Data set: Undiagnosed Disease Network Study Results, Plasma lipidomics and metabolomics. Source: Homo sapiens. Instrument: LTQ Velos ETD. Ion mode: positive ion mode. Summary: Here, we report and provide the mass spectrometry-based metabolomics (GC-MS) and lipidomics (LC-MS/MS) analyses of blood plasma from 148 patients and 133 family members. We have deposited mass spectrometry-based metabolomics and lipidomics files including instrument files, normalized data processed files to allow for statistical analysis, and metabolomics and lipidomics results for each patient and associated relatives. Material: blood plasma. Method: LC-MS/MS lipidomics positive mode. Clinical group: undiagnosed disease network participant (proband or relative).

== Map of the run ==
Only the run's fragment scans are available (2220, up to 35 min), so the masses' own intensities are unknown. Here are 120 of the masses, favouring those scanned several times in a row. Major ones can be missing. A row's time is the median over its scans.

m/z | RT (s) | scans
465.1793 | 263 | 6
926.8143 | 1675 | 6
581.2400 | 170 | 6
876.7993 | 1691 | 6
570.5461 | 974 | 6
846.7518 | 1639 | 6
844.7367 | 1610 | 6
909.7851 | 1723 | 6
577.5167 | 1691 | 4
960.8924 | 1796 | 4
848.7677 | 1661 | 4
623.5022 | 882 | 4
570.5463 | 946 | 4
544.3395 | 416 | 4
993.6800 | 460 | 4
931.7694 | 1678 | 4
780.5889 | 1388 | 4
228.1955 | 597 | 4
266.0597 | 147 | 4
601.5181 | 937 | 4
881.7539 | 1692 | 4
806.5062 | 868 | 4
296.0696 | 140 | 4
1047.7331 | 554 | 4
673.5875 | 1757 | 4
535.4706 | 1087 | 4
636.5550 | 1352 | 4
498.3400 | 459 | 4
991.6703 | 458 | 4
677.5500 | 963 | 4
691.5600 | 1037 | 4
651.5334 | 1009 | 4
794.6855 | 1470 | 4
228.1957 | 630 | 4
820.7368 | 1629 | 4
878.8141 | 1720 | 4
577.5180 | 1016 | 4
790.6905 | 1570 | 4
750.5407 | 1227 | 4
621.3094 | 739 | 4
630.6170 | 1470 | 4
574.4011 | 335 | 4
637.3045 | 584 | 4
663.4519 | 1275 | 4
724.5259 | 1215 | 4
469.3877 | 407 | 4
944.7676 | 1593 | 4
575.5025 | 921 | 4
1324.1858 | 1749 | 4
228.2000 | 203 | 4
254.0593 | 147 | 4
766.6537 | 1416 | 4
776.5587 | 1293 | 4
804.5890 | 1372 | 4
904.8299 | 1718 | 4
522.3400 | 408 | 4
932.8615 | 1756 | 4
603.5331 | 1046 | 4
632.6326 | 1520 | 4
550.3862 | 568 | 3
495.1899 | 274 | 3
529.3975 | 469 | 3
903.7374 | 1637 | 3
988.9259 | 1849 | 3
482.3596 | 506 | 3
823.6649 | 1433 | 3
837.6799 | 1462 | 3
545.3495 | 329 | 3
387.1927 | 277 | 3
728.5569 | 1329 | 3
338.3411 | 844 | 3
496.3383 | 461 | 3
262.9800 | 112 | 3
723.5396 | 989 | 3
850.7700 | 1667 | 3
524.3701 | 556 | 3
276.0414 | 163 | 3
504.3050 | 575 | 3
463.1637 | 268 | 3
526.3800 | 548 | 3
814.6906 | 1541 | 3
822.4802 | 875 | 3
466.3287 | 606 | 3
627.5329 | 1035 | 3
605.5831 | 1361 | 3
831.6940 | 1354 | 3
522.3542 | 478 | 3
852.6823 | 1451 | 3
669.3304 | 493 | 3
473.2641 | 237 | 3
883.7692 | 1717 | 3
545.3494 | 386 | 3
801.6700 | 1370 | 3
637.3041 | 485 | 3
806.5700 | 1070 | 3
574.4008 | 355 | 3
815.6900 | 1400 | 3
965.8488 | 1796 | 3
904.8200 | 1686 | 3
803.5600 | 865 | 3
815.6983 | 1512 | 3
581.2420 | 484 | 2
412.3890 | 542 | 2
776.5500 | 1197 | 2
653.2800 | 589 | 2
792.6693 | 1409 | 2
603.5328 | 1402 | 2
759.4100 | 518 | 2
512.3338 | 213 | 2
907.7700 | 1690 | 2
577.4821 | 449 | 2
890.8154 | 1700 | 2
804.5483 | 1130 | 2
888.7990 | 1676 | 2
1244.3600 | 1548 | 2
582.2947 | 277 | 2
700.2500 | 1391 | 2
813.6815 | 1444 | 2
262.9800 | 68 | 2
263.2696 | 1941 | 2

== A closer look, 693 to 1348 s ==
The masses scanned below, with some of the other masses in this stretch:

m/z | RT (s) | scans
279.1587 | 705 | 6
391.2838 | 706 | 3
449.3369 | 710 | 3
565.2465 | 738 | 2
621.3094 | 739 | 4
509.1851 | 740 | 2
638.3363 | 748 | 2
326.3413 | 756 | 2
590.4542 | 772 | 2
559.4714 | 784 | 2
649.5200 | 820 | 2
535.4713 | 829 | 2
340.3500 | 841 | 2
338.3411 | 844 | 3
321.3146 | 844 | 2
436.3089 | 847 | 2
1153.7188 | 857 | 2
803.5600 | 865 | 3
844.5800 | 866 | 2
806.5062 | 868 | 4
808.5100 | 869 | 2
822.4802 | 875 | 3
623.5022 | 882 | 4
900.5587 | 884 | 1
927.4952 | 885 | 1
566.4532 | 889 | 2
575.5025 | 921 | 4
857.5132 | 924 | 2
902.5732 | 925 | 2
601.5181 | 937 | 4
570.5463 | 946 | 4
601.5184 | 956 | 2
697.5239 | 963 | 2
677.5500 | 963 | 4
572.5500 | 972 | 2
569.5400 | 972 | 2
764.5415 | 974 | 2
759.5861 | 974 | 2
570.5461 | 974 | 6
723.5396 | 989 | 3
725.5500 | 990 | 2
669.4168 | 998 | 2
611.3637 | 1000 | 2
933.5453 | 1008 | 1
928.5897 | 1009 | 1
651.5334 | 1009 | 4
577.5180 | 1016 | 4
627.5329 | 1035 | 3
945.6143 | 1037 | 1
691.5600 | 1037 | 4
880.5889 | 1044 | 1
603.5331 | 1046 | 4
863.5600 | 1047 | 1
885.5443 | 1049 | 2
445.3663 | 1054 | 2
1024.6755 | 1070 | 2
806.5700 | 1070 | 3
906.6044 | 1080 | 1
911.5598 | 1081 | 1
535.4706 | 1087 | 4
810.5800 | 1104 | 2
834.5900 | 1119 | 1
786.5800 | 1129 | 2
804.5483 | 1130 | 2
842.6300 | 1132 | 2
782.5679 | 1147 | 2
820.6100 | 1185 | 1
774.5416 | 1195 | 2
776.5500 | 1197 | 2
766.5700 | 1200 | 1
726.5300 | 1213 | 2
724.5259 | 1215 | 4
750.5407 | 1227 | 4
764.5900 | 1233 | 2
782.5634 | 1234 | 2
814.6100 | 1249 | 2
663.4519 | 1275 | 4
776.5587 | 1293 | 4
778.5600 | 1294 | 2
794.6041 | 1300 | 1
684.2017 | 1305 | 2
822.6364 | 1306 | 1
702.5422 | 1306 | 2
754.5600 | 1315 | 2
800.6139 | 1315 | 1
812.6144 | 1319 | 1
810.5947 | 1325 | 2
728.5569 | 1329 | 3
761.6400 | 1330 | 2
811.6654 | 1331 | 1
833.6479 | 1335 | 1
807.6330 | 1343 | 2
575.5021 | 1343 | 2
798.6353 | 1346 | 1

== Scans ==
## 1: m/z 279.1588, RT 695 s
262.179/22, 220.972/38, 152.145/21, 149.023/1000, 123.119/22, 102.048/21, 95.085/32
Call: C16H23O4+; most likely C16H22O4 as [M+H]+. No structure assigned.
Fragment ions: 149.023: C8H5O3+

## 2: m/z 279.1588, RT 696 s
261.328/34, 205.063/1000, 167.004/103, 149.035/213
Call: Composition C16H23O4+; not identified further. A better scan would help confirm this. Some main peaks are unassigned, so the spectrum may be mixed.

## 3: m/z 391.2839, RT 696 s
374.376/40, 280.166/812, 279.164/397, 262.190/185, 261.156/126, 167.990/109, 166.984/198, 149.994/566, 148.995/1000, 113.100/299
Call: Best ion formula, uncertain: C24H39O4+. Some main peaks are unassigned, so the spectrum may be mixed.

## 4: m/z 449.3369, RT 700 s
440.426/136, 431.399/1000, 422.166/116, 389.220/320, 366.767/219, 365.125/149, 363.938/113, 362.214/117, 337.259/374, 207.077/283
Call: Best ion formula, uncertain: C26H45N2O4+. A better scan would help confirm this. Some main peaks are unassigned, so the spectrum may be mixed.

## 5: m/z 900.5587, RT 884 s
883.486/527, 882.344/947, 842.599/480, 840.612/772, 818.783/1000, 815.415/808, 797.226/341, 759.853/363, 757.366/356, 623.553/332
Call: Composition C47H83NO13P+; not identified further. Another ion of the same compound would help confirm this. Some main peaks are unassigned, so the spectrum may be mixed.

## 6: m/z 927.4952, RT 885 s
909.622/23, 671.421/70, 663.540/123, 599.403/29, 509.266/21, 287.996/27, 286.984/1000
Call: Best ion formula, uncertain: C49H77NaO13P+. Another ion of the same compound would help confirm this.

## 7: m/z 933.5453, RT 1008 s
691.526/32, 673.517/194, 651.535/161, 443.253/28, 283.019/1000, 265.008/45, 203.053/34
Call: Lipid PI 40:6 (C49H83O13P, [M+Na]+); chains and positions are not fixed.
Fragment ions: 265.008: C6H11NaO8P+; 283.019: C6H13NaO9P+; 651.535: C43H71O4+

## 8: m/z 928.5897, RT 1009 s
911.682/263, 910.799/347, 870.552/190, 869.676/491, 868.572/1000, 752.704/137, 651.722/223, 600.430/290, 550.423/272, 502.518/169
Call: Elutes with scan 7, and the two masses fit one molecule, C49H83O13P, as [M+Na]+ there and [M+NH4]+ here. So this ion is probably C49H87NO13P+.

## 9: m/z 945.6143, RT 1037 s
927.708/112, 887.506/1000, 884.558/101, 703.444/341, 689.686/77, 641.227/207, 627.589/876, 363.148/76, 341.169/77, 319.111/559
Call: Best ion formula, uncertain: C49H90N2O13P+. Another ion of the same compound would help confirm this.
Fragment ions: 319.111: C24H15O+; 703.444: C36H66NO10P+•

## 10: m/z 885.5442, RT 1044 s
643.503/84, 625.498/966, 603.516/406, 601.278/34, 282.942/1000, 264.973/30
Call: Best ion formula, uncertain: C45H83NaO13P+. Another ion of the same compound would help confirm this.

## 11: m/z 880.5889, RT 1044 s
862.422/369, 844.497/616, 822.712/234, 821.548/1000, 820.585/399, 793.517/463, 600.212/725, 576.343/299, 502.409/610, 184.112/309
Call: Best ion formula, uncertain: C45H87NO13P+. A better scan would help confirm this.

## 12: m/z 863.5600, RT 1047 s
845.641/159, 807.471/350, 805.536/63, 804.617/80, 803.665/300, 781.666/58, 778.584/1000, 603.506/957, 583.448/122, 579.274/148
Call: Best ion formula, uncertain: C45H84O13P+. A better scan would help confirm this.

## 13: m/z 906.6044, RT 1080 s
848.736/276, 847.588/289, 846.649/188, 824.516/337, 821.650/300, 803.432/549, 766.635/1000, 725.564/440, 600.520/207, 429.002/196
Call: Best ion formula, uncertain: C47H89NO13P+. Another ion of the same compound would help confirm this.

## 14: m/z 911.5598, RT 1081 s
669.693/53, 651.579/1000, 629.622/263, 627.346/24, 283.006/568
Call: Likely the lipid PI 38:3 (C47H85O13P, [M+Na]+). A better scan would help confirm this.
Fragment ions: 651.579: C39H81NaO3P+

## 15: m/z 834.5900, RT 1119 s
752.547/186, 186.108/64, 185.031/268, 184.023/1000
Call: Best ion formula, uncertain: C48H83NO8P+. What was isolated is the M+2 isotope of that ion.

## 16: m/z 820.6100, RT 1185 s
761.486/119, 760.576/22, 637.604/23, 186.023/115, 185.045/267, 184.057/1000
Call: Best ion formula, uncertain: C48H85NO7P+. What was isolated is the M+2 isotope of that ion.

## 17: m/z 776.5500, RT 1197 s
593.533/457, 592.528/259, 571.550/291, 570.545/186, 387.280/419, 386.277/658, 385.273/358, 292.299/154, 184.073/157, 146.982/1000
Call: Unknown.

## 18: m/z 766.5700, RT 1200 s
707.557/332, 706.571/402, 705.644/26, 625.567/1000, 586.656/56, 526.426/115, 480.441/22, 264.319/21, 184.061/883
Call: Best ion formula, uncertain: C44H81NO7P+. A better scan would help confirm this.

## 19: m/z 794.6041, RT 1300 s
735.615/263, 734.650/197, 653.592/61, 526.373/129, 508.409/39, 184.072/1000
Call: Best ion formula, uncertain: C46H85NO7P+.

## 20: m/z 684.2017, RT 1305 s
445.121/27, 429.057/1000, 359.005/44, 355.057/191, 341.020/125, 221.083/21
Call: Reads as siloxane background ion. A better scan would help confirm this.

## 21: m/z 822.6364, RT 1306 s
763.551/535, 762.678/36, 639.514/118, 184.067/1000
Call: Best ion formula, uncertain: C48H89NO7P+. Some main peaks are unassigned, so the spectrum may be mixed.

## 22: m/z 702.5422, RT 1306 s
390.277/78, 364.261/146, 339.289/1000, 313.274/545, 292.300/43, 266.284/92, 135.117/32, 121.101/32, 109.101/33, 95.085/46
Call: Composition C39H77NO7P+; not identified further. Class: Glycerophospholipids.
Fragment ions: 95.085: C7H11+; 266.284: C18H36N+; 292.300: C20H38N+; 313.274: C19H37O3+; 339.289: C21H39O3+; 364.261: C18H39NO4P+; 390.277: C20H41NO4P+

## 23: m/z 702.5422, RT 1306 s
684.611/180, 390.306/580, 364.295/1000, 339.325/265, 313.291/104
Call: Best ion formula, uncertain: C39H77NO7P+. A better scan would help confirm this.

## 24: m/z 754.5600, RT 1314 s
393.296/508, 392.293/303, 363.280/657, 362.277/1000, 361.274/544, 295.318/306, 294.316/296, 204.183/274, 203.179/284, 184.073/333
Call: Unknown.

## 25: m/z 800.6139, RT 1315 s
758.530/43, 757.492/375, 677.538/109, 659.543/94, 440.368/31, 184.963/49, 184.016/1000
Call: Best ion formula, uncertain: C45H87NO8P+. A better scan would help confirm this.
Fragment ions: 184.016: C7H7NO3P+

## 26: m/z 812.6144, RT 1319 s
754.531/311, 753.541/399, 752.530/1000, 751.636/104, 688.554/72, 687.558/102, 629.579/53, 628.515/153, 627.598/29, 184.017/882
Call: Composition C46H87NO8P+; not identified further. A better scan would help confirm this.

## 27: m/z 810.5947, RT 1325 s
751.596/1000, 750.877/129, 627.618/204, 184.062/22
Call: Best ion formula, uncertain: C46H85NO8P+. A better scan would help confirm this.
Fragment ions: 751.596: C45H84O6P+ loss of CHNO2

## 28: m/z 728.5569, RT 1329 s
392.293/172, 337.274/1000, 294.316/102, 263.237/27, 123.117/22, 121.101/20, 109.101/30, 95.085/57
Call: Composition C41H79NO7P+; not identified further. Class: Glycerophospholipids.
Fragment ions: 95.085: C7H11+; 294.316: C20H40N+; 337.274: C21H37O3+; 392.293: C20H43NO4P+

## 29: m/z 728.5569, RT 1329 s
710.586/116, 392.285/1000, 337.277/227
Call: Composition C41H79NO7P+; not identified further.

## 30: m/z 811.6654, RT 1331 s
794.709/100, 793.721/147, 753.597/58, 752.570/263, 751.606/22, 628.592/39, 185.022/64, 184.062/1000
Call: Best ion formula, uncertain: C47H92N2O6P+. A better scan would help confirm this.

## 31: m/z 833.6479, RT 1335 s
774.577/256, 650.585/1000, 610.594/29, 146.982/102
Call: Likely the lipid SM 42:3;O2 (C47H91N2O6P, [M+Na]+).
Fragment ions: 146.982: C2H5NaO4P+; 774.577: C44H82NNaO6P+ loss of C3H9N

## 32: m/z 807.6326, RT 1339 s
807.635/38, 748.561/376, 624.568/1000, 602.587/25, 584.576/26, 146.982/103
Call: A weak lead: SM 40:2;O2, C45H89N2O6P, [M+Na]+.
Fragment ions: 146.982: C2H5NaO4P+; 748.561: C42H80NNaO6P+ loss of C3H9N; 807.635: precursor

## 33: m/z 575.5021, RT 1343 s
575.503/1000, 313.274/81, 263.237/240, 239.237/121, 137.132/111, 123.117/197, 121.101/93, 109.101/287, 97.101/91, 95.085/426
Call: Composition C37H67O4+; not identified further.
Fragment ions: 95.085: C7H11+; 97.101: C7H13+; 109.101: C8H13+; 121.101: C9H13+; 123.117: C9H15+; 137.132: C10H17+; 239.237: C16H31O+; 263.237: C18H31O+; 313.274: C19H37O3+; 575.503: precursor

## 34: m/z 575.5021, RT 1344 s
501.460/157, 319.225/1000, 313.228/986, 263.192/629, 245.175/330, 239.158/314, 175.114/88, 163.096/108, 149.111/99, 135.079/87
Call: Best ion formula, uncertain: C37H67O4+. A better scan would help confirm this. Some main peaks are unassigned, so the spectrum may be mixed.

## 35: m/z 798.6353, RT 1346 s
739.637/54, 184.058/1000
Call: Best ion formula, uncertain: C46H89NO7P+. A better scan would help confirm this.

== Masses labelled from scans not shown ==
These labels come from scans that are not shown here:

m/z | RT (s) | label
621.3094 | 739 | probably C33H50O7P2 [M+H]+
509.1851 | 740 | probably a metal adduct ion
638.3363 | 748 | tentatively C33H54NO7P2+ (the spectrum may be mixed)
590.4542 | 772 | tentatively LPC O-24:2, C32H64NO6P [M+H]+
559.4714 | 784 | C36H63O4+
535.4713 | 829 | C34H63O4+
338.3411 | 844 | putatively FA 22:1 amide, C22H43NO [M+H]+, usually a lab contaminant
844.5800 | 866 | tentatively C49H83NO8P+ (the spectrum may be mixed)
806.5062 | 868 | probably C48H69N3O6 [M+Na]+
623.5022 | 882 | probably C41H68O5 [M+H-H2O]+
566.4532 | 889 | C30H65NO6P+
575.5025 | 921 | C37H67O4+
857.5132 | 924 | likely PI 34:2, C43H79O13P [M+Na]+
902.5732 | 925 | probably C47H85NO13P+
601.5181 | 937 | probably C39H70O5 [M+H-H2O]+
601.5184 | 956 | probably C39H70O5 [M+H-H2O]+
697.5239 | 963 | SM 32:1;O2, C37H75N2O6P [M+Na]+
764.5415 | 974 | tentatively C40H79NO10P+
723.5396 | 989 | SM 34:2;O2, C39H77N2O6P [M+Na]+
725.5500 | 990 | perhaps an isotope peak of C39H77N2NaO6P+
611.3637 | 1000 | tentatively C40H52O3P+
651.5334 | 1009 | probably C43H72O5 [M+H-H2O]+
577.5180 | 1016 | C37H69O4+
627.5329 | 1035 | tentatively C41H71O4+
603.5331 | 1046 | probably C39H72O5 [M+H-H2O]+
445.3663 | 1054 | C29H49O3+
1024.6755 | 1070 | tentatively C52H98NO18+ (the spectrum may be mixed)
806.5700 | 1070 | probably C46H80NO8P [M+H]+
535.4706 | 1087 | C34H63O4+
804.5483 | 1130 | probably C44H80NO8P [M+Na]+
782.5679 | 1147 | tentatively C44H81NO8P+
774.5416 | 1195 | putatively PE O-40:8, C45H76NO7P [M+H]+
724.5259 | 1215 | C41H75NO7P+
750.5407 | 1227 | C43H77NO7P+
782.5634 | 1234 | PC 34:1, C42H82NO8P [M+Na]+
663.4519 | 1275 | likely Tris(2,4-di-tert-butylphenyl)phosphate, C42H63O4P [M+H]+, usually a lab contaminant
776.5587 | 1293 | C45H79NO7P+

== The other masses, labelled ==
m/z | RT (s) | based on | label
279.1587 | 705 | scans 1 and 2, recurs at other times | probably C16H22O4 [M+H]+ (perhaps background, or a peak's tail)
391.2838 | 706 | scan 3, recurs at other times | tentatively C24H39O4+ (the spectrum may be mixed) (perhaps background, or a peak's tail)
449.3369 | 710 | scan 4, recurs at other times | tentatively C26H45N2O4+ (the spectrum may be mixed) (perhaps background, or a peak's tail)
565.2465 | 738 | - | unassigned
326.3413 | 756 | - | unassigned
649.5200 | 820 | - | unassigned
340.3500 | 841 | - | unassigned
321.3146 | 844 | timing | probably [M+H-NH3]+ of the molecule that gives 338.3411 (putatively FA 22:1 amide), usually a lab contaminant
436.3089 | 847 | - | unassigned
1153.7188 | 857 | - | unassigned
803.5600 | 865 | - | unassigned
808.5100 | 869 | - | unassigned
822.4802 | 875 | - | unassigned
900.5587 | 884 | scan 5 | probably C47H83NO13P+ (the spectrum may be mixed)
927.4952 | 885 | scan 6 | tentatively C49H77NaO13P+
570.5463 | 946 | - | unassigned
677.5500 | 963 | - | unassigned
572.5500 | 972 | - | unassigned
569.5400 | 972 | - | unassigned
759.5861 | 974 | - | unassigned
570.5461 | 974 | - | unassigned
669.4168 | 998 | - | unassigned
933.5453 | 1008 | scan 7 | PI 40:6, C49H83O13P [M+Na]+
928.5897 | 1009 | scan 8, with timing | probably [M+NH4]+ of the molecule that gives 933.5453 (PI 40:6)
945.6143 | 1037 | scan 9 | tentatively C49H90N2O13P+
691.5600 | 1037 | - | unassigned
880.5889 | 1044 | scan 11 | tentatively C45H87NO13P+
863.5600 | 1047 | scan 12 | tentatively C45H84O13P+
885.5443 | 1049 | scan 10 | tentatively C45H83NaO13P+
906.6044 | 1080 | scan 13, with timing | probably [M+NH4]+ of the molecule that gives 911.5598 (likely PI 38:3)
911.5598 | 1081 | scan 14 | likely PI 38:3, C47H85O13P [M+Na]+
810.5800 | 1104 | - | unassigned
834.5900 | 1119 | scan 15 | perhaps an isotope peak of C48H83NO8P+
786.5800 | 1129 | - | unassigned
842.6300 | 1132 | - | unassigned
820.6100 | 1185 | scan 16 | perhaps an isotope peak of C48H85NO7P+
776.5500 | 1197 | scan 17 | unassigned
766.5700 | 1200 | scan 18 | tentatively C44H81NO7P+
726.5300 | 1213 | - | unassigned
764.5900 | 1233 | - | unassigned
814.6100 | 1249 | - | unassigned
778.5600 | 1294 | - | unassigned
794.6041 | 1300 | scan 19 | tentatively C46H85NO7P+
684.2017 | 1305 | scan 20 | probably a siloxane background ion
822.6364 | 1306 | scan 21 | tentatively C48H89NO7P+ (the spectrum may be mixed)
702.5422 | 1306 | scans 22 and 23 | C39H77NO7P+
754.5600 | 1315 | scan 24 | unassigned
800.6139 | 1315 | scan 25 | tentatively C45H87NO8P+
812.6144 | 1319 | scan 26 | probably C46H87NO8P+
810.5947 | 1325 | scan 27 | tentatively C46H85NO8P+
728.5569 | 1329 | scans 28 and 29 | C41H79NO7P+
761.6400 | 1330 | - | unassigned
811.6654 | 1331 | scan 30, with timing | probably [M+H]+ of the molecule that gives 833.6479 (likely SM 42:3;O2)
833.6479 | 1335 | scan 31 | likely SM 42:3;O2, C47H91N2O6P [M+Na]+
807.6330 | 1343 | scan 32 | tentatively SM 40:2;O2, C45H89N2O6P [M+Na]+
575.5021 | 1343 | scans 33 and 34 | C37H67O4+
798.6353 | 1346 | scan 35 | tentatively C46H89NO7P+

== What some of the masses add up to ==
- At 844 s, 2 masses probably come from one molecule, putatively FA 22:1 amide (C22H43NO), usually a lab contaminant: 338.3411 [M+H]+ and 321.3146 [M+H-NH3]+.
- At 1008 s, 2 masses probably come from one molecule, PI 40:6 (C49H83O13P): 933.5453 [M+Na]+ and 928.5897 [M+NH4]+.
- At 1081 s, 2 masses probably come from one molecule, likely PI 38:3 (C47H85O13P): 911.5598 [M+Na]+ and 906.6044 [M+NH4]+.
- At 1335 s, 2 masses probably come from one molecule, likely SM 42:3;O2 (C47H91N2O6P): 833.6479 [M+Na]+ and 811.6654 [M+H]+.